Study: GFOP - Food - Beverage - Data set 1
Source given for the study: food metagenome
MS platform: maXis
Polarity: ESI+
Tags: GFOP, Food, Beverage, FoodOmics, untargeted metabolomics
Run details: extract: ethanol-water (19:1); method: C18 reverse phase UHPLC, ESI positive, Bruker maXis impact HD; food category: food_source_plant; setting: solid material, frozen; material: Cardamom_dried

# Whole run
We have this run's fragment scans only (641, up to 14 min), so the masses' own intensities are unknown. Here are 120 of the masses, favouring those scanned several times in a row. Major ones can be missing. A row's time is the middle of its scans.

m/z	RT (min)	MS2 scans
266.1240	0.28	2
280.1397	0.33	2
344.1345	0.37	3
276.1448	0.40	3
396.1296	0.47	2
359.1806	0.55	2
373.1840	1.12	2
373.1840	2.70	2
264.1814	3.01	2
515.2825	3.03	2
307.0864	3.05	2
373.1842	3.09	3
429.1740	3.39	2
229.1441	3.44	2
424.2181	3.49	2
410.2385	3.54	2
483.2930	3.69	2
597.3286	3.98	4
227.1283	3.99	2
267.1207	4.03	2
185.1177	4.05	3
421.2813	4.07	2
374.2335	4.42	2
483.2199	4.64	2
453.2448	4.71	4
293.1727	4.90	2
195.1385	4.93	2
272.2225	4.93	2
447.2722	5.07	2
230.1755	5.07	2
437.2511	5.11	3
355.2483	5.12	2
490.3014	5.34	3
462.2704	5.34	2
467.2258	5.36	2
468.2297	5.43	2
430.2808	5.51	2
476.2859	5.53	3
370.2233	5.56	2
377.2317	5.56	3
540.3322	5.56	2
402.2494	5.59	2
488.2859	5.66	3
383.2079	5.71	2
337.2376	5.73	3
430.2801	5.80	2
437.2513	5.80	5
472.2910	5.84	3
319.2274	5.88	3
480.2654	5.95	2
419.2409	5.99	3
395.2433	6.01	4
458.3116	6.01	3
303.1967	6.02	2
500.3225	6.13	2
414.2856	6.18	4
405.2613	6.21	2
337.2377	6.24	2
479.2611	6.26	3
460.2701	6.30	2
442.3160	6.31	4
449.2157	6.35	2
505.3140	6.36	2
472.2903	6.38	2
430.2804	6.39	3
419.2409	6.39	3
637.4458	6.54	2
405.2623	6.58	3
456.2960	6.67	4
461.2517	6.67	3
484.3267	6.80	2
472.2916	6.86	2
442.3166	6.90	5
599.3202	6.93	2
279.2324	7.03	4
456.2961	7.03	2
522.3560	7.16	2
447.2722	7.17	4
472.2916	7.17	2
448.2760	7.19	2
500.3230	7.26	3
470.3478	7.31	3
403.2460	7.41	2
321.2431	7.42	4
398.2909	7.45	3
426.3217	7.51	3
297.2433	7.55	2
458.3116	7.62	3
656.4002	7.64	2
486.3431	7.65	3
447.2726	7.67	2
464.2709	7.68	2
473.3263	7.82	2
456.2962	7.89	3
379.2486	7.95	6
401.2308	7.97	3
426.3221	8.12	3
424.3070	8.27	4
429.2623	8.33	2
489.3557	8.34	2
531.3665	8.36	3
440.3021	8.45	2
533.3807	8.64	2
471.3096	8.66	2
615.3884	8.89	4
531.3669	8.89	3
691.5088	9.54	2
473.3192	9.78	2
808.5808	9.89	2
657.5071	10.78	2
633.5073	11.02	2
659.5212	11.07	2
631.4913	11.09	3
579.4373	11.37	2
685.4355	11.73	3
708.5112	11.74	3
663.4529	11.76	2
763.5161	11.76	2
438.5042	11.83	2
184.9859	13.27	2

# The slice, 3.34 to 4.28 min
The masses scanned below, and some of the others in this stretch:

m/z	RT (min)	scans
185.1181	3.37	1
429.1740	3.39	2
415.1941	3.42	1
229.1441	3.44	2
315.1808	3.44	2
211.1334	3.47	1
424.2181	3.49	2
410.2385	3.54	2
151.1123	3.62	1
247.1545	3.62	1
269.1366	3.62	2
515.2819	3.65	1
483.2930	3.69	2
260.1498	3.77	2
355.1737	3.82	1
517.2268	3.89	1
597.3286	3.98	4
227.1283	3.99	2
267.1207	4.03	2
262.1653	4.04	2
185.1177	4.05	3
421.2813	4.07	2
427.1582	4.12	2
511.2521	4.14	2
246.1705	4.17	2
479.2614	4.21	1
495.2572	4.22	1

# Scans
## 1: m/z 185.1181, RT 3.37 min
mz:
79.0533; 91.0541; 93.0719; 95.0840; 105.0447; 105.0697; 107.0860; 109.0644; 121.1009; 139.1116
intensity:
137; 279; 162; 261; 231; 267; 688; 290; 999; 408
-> C10H17O3+; most likely C10H16O3 as [M+H]+. No structure assigned. (p = 0.94).
Peak formulas, by exact mass: m/z 91.0541 C7H7+; m/z 105.0697 C8H9+; m/z 107.0860 C8H11+ (loss of C2H6O3); m/z 109.0644 C7H9O+ (loss of C3H8O2); m/z 139.1116 C9H15O+ (loss of CH2O2)

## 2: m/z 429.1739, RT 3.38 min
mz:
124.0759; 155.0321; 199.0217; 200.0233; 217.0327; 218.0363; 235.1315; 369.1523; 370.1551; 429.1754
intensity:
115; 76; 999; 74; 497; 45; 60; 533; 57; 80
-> C18H30NaO10+; most likely C18H30O10 as [M+Na]+. No structure assigned. (p = 0.74).
Peak formulas, by exact mass: m/z 155.0321 C5H8NaO4+; m/z 199.0217 C6H8NaO6+; m/z 217.0327 C6H10NaO7+; m/z 235.1315 C12H20NaO3+; m/z 369.1523 C16H26NaO8+ (loss of C2H4O2); m/z 429.1754 C18H30NaO10+ precursor

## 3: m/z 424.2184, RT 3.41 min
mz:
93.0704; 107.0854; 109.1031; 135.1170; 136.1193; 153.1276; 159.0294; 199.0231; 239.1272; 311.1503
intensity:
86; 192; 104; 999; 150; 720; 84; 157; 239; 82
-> C18H34NO10+; most likely C18H30O10 as [M+NH4]+. No structure assigned. (p = 0.95).
Peak formulas, by exact mass: m/z 93.0704 C7H9+; m/z 107.0854 C8H11+; m/z 159.0294 C6H7O5+; m/z 311.1503 C16H23O6+

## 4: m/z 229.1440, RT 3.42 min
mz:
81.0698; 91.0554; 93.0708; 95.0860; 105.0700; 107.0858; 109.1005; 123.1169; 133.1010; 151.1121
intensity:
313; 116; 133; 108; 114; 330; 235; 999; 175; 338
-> C12H21O4+; most likely C12H20O4 as [M+H]+. No structure assigned. (p = 0.78).
Peak formulas, by exact mass: m/z 81.0698 C6H9+; m/z 91.0554 C7H7+; m/z 93.0708 C7H9+; m/z 95.0860 C7H11+; m/z 105.0700 C8H9+; m/z 107.0858 C8H11+

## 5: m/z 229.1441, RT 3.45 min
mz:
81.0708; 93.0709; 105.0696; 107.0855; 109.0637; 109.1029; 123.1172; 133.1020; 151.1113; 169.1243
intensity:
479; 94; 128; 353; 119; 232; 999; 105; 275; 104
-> C12H21O4+; most likely C12H20O4 as [M+H]+. No structure assigned. (p = 0.93).
Peak formulas, by exact mass: m/z 81.0708 C6H9+; m/z 93.0709 C7H9+; m/z 105.0696 C8H9+; m/z 107.0855 C8H11+

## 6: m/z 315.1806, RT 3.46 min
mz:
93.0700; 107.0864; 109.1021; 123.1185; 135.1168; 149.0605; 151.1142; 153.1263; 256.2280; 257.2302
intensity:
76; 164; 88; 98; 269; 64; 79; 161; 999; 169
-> Best ion formula, uncertain: C16H27O6+. Another ion of the same compound would help confirm this. Much of the strong signal is not assigned to this ion.

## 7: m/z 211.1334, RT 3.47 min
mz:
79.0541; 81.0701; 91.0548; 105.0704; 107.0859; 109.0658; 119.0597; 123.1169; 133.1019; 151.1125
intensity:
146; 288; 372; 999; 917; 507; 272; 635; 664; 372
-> Elutes with scan 4, and the two masses fit one molecule, C12H20O4, as [M+H]+ there and [M+H-H2O]+ here. That would make the ion C12H19O3+.
Possible structures for C12H18O3 [M+H]+ (probability): Jasmonic acid, CCC=CCC1C(=O)CCC1CC(=O)O: 16%; other: 84%
Peak formulas, by exact mass: m/z 79.0541 C6H7+; m/z 81.0701 C6H9+; m/z 91.0548 C7H7+; m/z 105.0704 C8H9+; m/z 107.0859 C8H11+; m/z 109.0658 C7H9O+

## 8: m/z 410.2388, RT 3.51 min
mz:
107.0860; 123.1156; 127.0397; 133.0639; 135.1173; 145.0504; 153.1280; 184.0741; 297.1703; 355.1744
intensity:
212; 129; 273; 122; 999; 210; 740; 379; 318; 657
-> Fragments with one fitting formula: 127.0397 C6H7O3+, 107.0860 C8H11+. Formula: undetermined. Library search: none.

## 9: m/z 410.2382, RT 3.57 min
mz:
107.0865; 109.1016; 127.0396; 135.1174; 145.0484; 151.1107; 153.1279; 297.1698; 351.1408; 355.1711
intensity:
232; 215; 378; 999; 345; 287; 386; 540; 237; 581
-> C18H36NO9+; most likely C18H32O9 as [M+NH4]+. No structure assigned. (p = 0.93).
Peak formulas, by exact mass: m/z 107.0865 C8H11+; m/z 109.1016 C8H13+; m/z 127.0396 C6H7O3+; m/z 297.1698 C16H25O5+

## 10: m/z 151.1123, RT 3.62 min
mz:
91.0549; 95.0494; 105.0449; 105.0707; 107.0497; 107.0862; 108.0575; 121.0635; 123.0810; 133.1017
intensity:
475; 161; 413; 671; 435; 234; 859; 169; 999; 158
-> The ion is C10H15O+. (p = 1.00).
Peak formulas, by exact mass: m/z 91.0549 C7H7+ (loss of C3H8O); m/z 95.0494 C6H7O+ (loss of C4H8); m/z 105.0707 C8H9+ (loss of C2H6O); m/z 107.0497 C7H7O+ (loss of C3H8); m/z 107.0862 C8H11+ (loss of C2H4O); m/z 108.0575 C7H8O+•; m/z 123.0810 C8H11O+ (loss of C2H4)

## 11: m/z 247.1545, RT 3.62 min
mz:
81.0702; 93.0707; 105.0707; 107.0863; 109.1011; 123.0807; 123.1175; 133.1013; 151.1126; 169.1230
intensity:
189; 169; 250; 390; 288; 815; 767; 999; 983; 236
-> C12H23O5+; most likely C12H22O5 as [M+H]+. No structure assigned. (p = 0.92).
Peak formulas, by exact mass: m/z 81.0702 C6H9+; m/z 93.0707 C7H9+; m/z 105.0707 C8H9+; m/z 107.0863 C8H11+; m/z 109.1011 C8H13+; m/z 123.0807 C8H11O+; m/z 169.1230 C10H17O2+ (loss of C2H6O3)

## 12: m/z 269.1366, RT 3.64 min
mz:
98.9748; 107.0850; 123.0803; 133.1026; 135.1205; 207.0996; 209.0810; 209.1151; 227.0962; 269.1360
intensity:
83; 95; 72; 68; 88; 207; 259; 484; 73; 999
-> Comes out with scan 11, and together they fit one molecule, C12H22O5, as [M+H]+ there and [M+Na]+ here. The ion is then C12H22NaO5+.
Peak formulas, by exact mass: m/z 107.0850 C8H11+; m/z 123.0803 C8H11O+; m/z 207.0996 C10H16NaO3+ (loss of C2H6O2); m/z 209.1151 C10H18NaO3+ (loss of C2H4O2); m/z 269.1360 C12H22NaO5+ precursor

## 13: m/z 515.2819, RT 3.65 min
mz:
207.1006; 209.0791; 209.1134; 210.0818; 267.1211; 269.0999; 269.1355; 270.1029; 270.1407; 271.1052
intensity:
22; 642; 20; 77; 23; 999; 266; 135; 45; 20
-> Elutes with scan 11, and the two masses fit one molecule, C12H22O5, as [M+H]+ there and [2M+Na]+ here. The ion is then C24H44NaO10+.
Peak formulas, by exact mass: m/z 209.0791 C9H14NaO4+; m/z 269.0999 C11H18NaO6+; m/z 269.1355 C12H22NaO5+

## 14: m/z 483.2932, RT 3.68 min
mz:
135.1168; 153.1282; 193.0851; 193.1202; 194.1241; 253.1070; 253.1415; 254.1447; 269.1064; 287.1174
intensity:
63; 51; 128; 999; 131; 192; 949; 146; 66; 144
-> Best ion formula, uncertain: C24H44NaO8+. (p = 0.75).
Peak formulas, by exact mass: m/z 193.1202 C10H18NaO2+; m/z 253.1070 C13H17O5+; m/z 253.1415 C12H22NaO4+

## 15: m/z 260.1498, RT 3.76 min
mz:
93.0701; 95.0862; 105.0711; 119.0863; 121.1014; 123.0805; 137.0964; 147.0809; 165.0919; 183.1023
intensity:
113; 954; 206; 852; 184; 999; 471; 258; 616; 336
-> C12H22NO5+; most likely C12H18O5 as [M+NH4]+. No structure assigned. (p = 0.92).
Peak formulas, by exact mass: m/z 93.0701 C7H9+; m/z 95.0862 C7H11+; m/z 105.0711 C8H9+; m/z 119.0863 C9H11+; m/z 123.0805 C8H11O+; m/z 137.0964 C9H13O+; m/z 147.0809 C10H11O+; m/z 165.0919 C10H13O2+; m/z 183.1023 C10H15O3+ (loss of C2H7NO2)

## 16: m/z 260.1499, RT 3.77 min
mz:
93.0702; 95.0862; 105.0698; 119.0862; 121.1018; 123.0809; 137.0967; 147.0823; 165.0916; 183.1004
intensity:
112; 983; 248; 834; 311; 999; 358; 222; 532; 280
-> C12H22NO5+; most likely C12H18O5 as [M+NH4]+. No structure assigned. (p = 0.93).
Peak formulas, by exact mass: m/z 93.0702 C7H9+; m/z 95.0862 C7H11+; m/z 105.0698 C8H9+; m/z 119.0862 C9H11+; m/z 123.0809 C8H11O+; m/z 137.0967 C9H13O+; m/z 165.0916 C10H13O2+

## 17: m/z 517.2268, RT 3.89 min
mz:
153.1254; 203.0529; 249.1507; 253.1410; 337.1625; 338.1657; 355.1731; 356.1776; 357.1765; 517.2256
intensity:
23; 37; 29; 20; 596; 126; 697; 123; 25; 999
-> Mass differences fit C6H10O5 to 355.1731, C6H12O6 to 337.1625. Formula: undetermined. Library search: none.

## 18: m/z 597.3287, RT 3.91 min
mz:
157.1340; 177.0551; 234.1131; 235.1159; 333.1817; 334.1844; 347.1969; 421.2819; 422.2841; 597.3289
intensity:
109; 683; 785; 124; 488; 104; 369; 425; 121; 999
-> C32H45N4O7+; most likely C32H44N4O7 as [M+H]+. No structure assigned. (p = 0.99).
Possible structures for C32H44N4O7 [M+H]+ (probability): COc1cc(C=CC(=O)NCCCNCCCCN(CCCNC(C)=O)C(=O)C=Cc2ccc(O)c(OC)c2)ccc1O (in silico): 7%; COc1cc(C=CC(=O)NCCCNCCCCN(CCCNC(=O)C=Cc2ccc(O)c(OC)c2)C(C)=O)ccc1O (in silico): 5%; other: 88%
Peak formulas, by exact mass: m/z 157.1340 C8H17N2O+; m/z 177.0551 C10H9O3+; m/z 234.1131 C13H16NO3+; m/z 333.1817 C18H25N2O4+; m/z 347.1969 C19H27N2O4+; m/z 421.2819 C22H37N4O4+; m/z 597.3289 C32H45N4O7+ precursor

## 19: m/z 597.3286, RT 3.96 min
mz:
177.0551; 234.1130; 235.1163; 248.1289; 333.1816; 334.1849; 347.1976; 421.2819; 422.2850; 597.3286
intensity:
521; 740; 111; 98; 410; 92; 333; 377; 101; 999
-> C32H45N4O7+; most likely C32H44N4O7 as [M+H]+. No structure assigned. (p = 0.99).
Possible structures for C32H44N4O7 [M+H]+ (probability): COc1cc(C=CC(=O)NCCCNCCCCN(CCCNC(C)=O)C(=O)C=Cc2ccc(O)c(OC)c2)ccc1O (in silico): 7%; COc1cc(C=CC(=O)NCCCNCCCCN(CCCNC(=O)C=Cc2ccc(O)c(OC)c2)C(C)=O)ccc1O (in silico): 5%; other: 88%
Peak formulas, by exact mass: m/z 177.0551 C10H9O3+; m/z 234.1130 C13H16NO3+; m/z 248.1289 C14H18NO3+; m/z 333.1816 C18H25N2O4+; m/z 347.1976 C19H27N2O4+; m/z 421.2819 C22H37N4O4+; m/z 597.3286 C32H45N4O7+ precursor

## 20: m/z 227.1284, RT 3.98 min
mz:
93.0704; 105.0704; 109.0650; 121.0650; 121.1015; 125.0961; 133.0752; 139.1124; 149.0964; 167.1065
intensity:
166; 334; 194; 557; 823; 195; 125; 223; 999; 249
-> C12H19O4+; most likely C12H18O4 as [M+H]+. No structure assigned. (p = 0.98).
Peak formulas, by exact mass: m/z 93.0704 C7H9+; m/z 105.0704 C8H9+; m/z 109.0650 C7H9O+; m/z 121.0650 C8H9O+; m/z 125.0961 C8H13O+; m/z 139.1124 C9H15O+ (loss of C3H4O3); m/z 149.0964 C10H13O+ (loss of C2H6O3); m/z 167.1065 C10H15O2+ (loss of C2H4O2)

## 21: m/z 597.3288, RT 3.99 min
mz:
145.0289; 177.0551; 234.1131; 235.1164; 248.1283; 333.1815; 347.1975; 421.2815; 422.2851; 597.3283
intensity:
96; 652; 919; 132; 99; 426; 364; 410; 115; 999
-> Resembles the [M+H]+ spectrum of Di-feruloyl-spermidine (COc1cc(C=CC(=O)NCCCCNCCCNC(=O)C=Cc2ccc(O)c(OC)c2)ccc1O, m/z 498.2599); the precursor differs by +C5H9NO. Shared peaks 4, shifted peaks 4. Formula C32H44N4O7, [M+H]+. The scaffold is a hypothesis.
Peak formulas, by exact mass: m/z 145.0289 C9H5O2+; m/z 177.0551 C10H9O3+; m/z 234.1131 C13H16NO3+; m/z 333.1815 C18H25N2O4+; m/z 421.2815 C22H37N4O4+; m/z 597.3283 C32H45N4O7+ precursor

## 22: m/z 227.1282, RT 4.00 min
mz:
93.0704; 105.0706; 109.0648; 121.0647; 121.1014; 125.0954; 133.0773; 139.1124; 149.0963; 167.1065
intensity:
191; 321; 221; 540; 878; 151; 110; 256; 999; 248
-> C12H19O4+; most likely C12H18O4 as [M+H]+. No structure assigned. (p = 0.98).
Peak formulas, by exact mass: m/z 93.0704 C7H9+; m/z 105.0706 C8H9+; m/z 109.0648 C7H9O+; m/z 121.0647 C8H9O+; m/z 139.1124 C9H15O+ (loss of C3H4O3); m/z 149.0963 C10H13O+ (loss of C2H6O3); m/z 167.1065 C10H15O2+ (loss of C2H4O2)

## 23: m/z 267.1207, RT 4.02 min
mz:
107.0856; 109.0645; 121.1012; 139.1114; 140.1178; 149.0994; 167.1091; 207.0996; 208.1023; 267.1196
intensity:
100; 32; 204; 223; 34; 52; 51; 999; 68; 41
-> C12H20NaO5+; most likely C12H20O5 as [M+Na]+. No structure assigned. (p = 0.94).
Peak formulas, by exact mass: m/z 107.0856 C8H11+; m/z 139.1114 C9H15O+; m/z 207.0996 C10H16NaO3+ (loss of C2H4O2); m/z 267.1196 C12H20NaO5+ precursor

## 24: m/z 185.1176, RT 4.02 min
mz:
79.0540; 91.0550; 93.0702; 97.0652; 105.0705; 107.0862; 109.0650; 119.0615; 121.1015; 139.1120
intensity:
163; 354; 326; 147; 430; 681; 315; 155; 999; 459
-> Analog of Loliolide (CC1(C)CC(O)CC2(C)OC(=O)C=C12); mass difference -12.0000, -C. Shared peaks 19, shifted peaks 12. Ion C10H17O3+, neutral C10H16O3. The link is tentative.
Peak formulas, by exact mass: m/z 79.0540 C6H7+; m/z 91.0550 C7H7+; m/z 93.0702 C7H9+ (loss of C3H8O3); m/z 97.0652 C6H9O+ (loss of C4H8O2); m/z 105.0705 C8H9+; m/z 107.0862 C8H11+ (loss of C2H6O3); m/z 109.0650 C7H9O+ (loss of C3H8O2); m/z 139.1120 C9H15O+ (loss of CH2O2)

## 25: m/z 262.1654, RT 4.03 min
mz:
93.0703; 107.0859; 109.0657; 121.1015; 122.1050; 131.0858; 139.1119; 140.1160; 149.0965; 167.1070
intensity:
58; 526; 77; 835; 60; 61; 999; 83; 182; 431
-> Comes out with scan 23, and the two masses fit one molecule, C12H20O5, as [M+Na]+ there and [M+NH4]+ here. That would make the ion C12H24NO5+.
Peak formulas, by exact mass: m/z 93.0703 C7H9+; m/z 107.0859 C8H11+; m/z 109.0657 C7H9O+; m/z 131.0858 C10H11+; m/z 139.1119 C9H15O+; m/z 149.0965 C10H13O+; m/z 167.1070 C10H15O2+

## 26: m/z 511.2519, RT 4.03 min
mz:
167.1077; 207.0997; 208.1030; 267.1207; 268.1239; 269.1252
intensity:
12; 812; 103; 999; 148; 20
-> The ion is C24H40NaO10+. (p = 0.98).
Peak formulas, by exact mass: m/z 207.0997 C10H16NaO3+; m/z 267.1207 C12H20NaO5+

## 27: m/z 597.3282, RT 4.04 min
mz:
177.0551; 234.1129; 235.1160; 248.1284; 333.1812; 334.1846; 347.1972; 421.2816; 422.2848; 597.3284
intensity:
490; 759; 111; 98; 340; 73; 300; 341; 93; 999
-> C32H45N4O7+; most likely C32H44N4O7 as [M+H]+. No structure assigned. (p = 0.99).
Possible structures for C32H44N4O7 [M+H]+ (probability): COc1cc(C=CC(=O)NCCCNCCCCN(CCCNC(C)=O)C(=O)C=Cc2ccc(O)c(OC)c2)ccc1O (in silico): 7%; COc1cc(C=CC(=O)NCCCNCCCCN(CCCNC(=O)C=Cc2ccc(O)c(OC)c2)C(C)=O)ccc1O (in silico): 5%; other: 88%
Peak formulas, by exact mass: m/z 177.0551 C10H9O3+; m/z 234.1129 C13H16NO3+; m/z 248.1284 C14H18NO3+; m/z 333.1812 C18H25N2O4+; m/z 347.1972 C19H27N2O4+; m/z 421.2816 C22H37N4O4+; m/z 597.3284 C32H45N4O7+ precursor

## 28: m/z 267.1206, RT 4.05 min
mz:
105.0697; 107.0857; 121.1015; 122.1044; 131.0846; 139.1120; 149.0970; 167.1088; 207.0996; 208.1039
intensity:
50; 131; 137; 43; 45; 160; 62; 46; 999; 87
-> C12H20NaO5+; most likely C12H20O5 as [M+Na]+. No structure assigned. (p = 0.95).
Peak formulas, by exact mass: m/z 105.0697 C8H9+; m/z 107.0857 C8H11+; m/z 139.1120 C9H15O+; m/z 149.0970 C10H13O+; m/z 207.0996 C10H16NaO3+ (loss of C2H4O2)

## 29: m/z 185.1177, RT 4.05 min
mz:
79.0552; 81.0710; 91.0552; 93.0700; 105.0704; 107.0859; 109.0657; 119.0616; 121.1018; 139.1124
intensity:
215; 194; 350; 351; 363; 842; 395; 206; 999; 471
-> C10H17O3+; most likely C10H16O3 as [M+H]+. No structure assigned. (p = 0.95).
Peak formulas, by exact mass: m/z 79.0552 C6H7+; m/z 81.0710 C6H9+; m/z 91.0552 C7H7+; m/z 93.0700 C7H9+ (loss of C3H8O3); m/z 105.0704 C8H9+; m/z 107.0859 C8H11+ (loss of C2H6O3); m/z 109.0657 C7H9O+ (loss of C3H8O2); m/z 139.1124 C9H15O+ (loss of CH2O2)

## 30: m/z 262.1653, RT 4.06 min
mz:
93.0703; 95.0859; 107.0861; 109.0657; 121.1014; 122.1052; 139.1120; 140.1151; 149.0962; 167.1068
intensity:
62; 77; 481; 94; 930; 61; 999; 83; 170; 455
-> Comes out with scan 23, and the two masses fit one molecule, C12H20O5, as [M+Na]+ there and [M+NH4]+ here. So this ion is probably C12H24NO5+.
Peak formulas, by exact mass: m/z 93.0703 C7H9+; m/z 95.0859 C7H11+; m/z 107.0861 C8H11+; m/z 109.0657 C7H9O+; m/z 139.1120 C9H15O+; m/z 149.0962 C10H13O+; m/z 167.1068 C10H15O2+

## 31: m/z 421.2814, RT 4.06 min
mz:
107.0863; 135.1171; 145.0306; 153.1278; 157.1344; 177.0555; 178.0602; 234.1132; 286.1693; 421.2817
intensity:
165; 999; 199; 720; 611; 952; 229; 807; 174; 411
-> Candidate ion formulas, none certain: C22H37N4O4+ 0.89. Top candidate: [M+H]+ of C22H36N4O4. Under C22H37N4O4+: assigned ions: 234.1132 C13H16NO3+, 177.0555 C10H9O3+, 157.1344 C8H17N2O+, 107.0863 C8H11+. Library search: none.

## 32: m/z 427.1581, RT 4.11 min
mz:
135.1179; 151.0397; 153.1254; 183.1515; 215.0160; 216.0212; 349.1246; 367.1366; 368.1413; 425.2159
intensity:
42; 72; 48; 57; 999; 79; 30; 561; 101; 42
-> Best ion formula, uncertain: C18H28NaO10+. (p = 0.51).
Peak formulas, by exact mass: m/z 151.0397 C8H7O3+; m/z 215.0160 C6H8NaO7+; m/z 367.1366 C16H24NaO8+ (loss of C2H4O2)

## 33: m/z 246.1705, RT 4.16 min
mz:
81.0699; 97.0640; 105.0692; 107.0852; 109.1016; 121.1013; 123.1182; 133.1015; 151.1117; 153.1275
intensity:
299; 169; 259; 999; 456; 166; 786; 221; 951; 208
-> C12H24NO4+; most likely C12H20O4 as [M+NH4]+. No structure assigned. (p = 0.86).
Peak formulas, by exact mass: m/z 81.0699 C6H9+; m/z 105.0692 C8H9+; m/z 107.0852 C8H11+; m/z 109.1016 C8H13+

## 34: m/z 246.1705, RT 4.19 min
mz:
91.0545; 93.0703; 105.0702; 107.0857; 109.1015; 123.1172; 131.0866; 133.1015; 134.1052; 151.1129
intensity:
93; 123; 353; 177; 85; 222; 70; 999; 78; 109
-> C12H24NO4+; most likely C12H20O4 as [M+NH4]+. No structure assigned. (p = 0.99).
Peak formulas, by exact mass: m/z 91.0545 C7H7+; m/z 93.0703 C7H9+; m/z 105.0702 C8H9+; m/z 107.0857 C8H11+; m/z 109.1015 C8H13+; m/z 131.0866 C10H11+

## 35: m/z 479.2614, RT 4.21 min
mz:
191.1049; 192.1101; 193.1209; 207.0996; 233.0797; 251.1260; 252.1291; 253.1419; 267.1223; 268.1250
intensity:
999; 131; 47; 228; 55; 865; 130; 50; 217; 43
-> Appears at about the same time as scan 33, and the two masses fit one molecule, C12H20O4, as [M+NH4]+ there and [2M+Na]+ here. So this ion is probably C24H40NaO8+.
Peak formulas, by exact mass: m/z 191.1049 C10H16NaO2+; m/z 193.1209 C10H18NaO2+; m/z 207.0996 C10H16NaO3+; m/z 233.0797 C11H14NaO4+; m/z 251.1260 C12H20NaO4+; m/z 253.1419 C12H22NaO4+

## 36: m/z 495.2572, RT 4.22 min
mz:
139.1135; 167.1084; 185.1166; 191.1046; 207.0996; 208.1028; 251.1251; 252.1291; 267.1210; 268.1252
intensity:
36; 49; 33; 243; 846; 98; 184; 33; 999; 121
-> C24H40NaO9+; most likely C24H40O9 as [M+Na]+. No structure assigned. (p = 0.94).
Peak formulas, by exact mass: m/z 191.1046 C10H16NaO2+; m/z 207.0996 C10H16NaO3+; m/z 251.1251 C12H20NaO4+; m/z 267.1210 C12H20NaO5+

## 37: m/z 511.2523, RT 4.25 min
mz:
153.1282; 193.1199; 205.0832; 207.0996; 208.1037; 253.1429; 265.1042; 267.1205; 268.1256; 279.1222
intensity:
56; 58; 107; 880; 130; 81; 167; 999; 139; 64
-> The ion is C24H40NaO10+. (p = 0.98).
Peak formulas, by exact mass: m/z 193.1199 C10H18NaO2+; m/z 205.0832 C10H14NaO3+; m/z 207.0996 C10H16NaO3+; m/z 253.1429 C12H22NaO4+; m/z 265.1042 C12H18NaO5+; m/z 267.1205 C12H20NaO5+; m/z 279.1222 C13H20NaO5+

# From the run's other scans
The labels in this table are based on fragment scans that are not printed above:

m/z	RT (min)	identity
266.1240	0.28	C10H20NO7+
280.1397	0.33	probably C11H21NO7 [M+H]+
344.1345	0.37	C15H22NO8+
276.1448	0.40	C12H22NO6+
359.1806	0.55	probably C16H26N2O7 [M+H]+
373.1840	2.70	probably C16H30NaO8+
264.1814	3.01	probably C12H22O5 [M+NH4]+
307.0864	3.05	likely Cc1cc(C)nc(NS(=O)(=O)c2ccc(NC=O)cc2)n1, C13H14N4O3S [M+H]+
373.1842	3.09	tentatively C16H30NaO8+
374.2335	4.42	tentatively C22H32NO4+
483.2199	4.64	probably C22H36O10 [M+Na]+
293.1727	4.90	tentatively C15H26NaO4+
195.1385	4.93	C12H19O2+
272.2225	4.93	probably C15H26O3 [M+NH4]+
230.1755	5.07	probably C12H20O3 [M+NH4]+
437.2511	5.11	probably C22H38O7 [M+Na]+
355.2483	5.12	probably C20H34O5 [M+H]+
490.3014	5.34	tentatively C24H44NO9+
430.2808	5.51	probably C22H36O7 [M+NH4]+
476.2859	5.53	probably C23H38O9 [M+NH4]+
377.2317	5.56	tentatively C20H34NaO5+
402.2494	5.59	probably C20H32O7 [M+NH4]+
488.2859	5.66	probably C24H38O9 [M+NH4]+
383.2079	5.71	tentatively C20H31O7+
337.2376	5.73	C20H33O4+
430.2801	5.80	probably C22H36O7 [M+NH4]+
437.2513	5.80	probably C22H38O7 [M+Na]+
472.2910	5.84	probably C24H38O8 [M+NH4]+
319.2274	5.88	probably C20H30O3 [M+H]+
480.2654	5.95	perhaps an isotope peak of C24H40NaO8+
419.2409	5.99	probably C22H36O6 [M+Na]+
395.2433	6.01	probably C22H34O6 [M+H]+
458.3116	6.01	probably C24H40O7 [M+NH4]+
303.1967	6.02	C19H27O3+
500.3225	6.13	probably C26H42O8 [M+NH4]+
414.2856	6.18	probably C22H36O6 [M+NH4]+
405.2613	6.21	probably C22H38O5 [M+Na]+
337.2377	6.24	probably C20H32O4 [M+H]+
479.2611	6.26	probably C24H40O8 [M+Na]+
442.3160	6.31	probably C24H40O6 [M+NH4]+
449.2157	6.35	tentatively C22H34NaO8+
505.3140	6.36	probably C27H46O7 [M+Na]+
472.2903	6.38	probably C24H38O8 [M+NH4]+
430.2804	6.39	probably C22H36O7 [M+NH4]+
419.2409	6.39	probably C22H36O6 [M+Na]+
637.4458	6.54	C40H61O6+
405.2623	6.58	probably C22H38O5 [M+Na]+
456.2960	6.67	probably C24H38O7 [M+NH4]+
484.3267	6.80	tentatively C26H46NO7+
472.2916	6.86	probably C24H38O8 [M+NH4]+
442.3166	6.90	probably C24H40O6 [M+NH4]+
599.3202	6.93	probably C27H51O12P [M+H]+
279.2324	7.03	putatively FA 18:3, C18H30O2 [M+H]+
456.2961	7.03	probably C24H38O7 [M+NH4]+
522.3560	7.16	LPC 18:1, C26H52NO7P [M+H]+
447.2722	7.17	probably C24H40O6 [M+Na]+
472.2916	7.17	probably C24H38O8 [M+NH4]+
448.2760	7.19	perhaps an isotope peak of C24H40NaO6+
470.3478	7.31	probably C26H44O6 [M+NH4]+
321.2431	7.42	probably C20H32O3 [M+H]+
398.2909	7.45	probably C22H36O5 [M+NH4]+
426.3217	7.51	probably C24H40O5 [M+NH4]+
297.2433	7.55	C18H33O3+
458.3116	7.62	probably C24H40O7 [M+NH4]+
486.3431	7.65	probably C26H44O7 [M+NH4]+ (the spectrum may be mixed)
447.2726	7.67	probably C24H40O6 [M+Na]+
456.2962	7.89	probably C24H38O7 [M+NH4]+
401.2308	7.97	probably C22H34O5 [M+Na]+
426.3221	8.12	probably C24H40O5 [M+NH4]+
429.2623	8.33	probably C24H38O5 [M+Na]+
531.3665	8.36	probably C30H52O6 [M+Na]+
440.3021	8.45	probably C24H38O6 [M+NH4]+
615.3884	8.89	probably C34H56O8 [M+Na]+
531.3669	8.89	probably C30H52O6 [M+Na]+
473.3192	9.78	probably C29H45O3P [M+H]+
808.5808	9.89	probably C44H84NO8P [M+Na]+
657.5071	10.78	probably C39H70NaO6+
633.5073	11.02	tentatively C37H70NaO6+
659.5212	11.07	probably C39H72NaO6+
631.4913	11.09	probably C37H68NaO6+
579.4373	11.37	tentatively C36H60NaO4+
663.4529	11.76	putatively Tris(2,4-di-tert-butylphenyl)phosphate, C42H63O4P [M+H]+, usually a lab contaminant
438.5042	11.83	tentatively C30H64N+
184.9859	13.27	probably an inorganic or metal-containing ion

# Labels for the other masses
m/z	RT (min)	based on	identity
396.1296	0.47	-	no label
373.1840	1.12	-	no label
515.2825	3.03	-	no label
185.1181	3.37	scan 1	probably C10H16O3 [M+H]+
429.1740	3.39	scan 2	probably C18H30O10 [M+Na]+
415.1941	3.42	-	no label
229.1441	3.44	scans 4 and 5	probably C12H20O4 [M+H]+
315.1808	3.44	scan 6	tentatively C16H27O6+ (the spectrum may be mixed)
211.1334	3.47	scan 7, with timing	probably [M+H-H2O]+ of the molecule that gives 229.1441 (C12H20O4)
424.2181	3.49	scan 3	probably C18H30O10 [M+NH4]+
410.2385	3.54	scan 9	probably C18H32O9 [M+NH4]+
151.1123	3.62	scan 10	C10H15O+
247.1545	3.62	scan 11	probably C12H22O5 [M+H]+
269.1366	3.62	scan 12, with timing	probably [M+Na]+ of the molecule that gives 247.1545 (C12H22O5)
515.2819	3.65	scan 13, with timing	probably [2M+Na]+ of the molecule that gives 247.1545 (C12H22O5)
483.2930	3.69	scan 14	tentatively C24H44NaO8+
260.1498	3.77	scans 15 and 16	probably C12H18O5 [M+NH4]+
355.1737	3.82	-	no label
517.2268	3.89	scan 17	no label
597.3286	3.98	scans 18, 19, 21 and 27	probably C32H44N4O7 [M+H]+
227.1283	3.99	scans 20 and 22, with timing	probably [M+H-H2O]+ of the molecule that gives 262.1653 (C12H20O5)
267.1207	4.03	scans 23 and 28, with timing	probably [M+Na]+ of the molecule that gives 262.1653 (C12H20O5)
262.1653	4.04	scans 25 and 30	probably C12H20O5 [M+NH4]+
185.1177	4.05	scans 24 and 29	probably C10H16O3 [M+H]+
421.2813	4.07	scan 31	no label
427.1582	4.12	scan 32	tentatively C18H28NaO10+
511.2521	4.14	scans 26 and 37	C24H40NaO10+
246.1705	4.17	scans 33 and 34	probably C12H20O4 [M+NH4]+
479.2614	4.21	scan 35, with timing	probably [2M+Na]+ of the molecule that gives 246.1705 (C12H20O4)
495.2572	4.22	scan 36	probably C24H40O9 [M+Na]+
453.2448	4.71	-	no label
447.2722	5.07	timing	probably [2M+Na]+ of the molecule that gives 230.1755 (C12H20O3)
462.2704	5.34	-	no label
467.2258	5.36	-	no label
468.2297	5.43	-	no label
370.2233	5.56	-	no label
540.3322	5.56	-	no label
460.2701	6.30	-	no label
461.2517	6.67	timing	probably [M+Na]+ of the molecule that gives 456.2960 (C24H38O7)
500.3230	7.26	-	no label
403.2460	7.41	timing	probably [M+Na]+ of the molecule that gives 398.2909 (C22H36O5)
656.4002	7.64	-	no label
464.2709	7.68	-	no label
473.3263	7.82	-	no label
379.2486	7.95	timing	probably [M+H]+ of the molecule that gives 401.2308 (C22H34O5)
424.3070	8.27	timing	probably [M+NH4]+ of the molecule that gives 429.2623 (C24H38O5)
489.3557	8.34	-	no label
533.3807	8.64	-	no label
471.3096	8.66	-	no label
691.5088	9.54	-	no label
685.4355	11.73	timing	probably [M+Na]+ of the molecule that gives 663.4529 (putatively Tris(2,4-di-tert-butylphenyl)phosphate), usually a lab contaminant
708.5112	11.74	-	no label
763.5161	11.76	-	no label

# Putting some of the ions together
- At 3.44 min, 2 masses probably come from one molecule, C12H20O4: 229.1441 [M+H]+ and 211.1334 [M+H-H2O]+.
- At 3.62 min, 3 masses probably come from one molecule, C12H22O5: 247.1545 [M+H]+, 269.1366 [M+Na]+ and 515.2819 [2M+Na]+.
- At 4.04 min, 3 masses probably come from one molecule, C12H20O5: 262.1653 [M+NH4]+, 267.1207 [M+Na]+ and 227.1283 [M+H-H2O]+.
- At 4.17 min, 2 masses probably come from one molecule, C12H20O4: 246.1705 [M+NH4]+ and 479.2614 [2M+Na]+.
- At 5.07 min, 2 masses probably come from one molecule, C12H20O3: 230.1755 [M+NH4]+ and 447.2722 [2M+Na]+.
- At 6.67 min, 2 masses probably come from one molecule, C24H38O7: 456.2960 [M+NH4]+ and 461.2517 [M+Na]+.
- At 7.45 min, 2 masses probably come from one molecule, C22H36O5: 398.2909 [M+NH4]+ and 403.2460 [M+Na]+.
- At 7.97 min, 2 masses probably come from one molecule, C22H34O5: 401.2308 [M+Na]+ and 379.2486 [M+H]+.
- At 8.33 min, 2 masses probably come from one molecule, C24H38O5: 429.2623 [M+Na]+ and 424.3070 [M+NH4]+.
- At 11.76 min, 2 masses probably come from one molecule, putatively Tris(2,4-di-tert-butylphenyl)phosphate (C42H63O4P), usually a lab contaminant: 663.4529 [M+H]+ and 685.4355 [M+Na]+.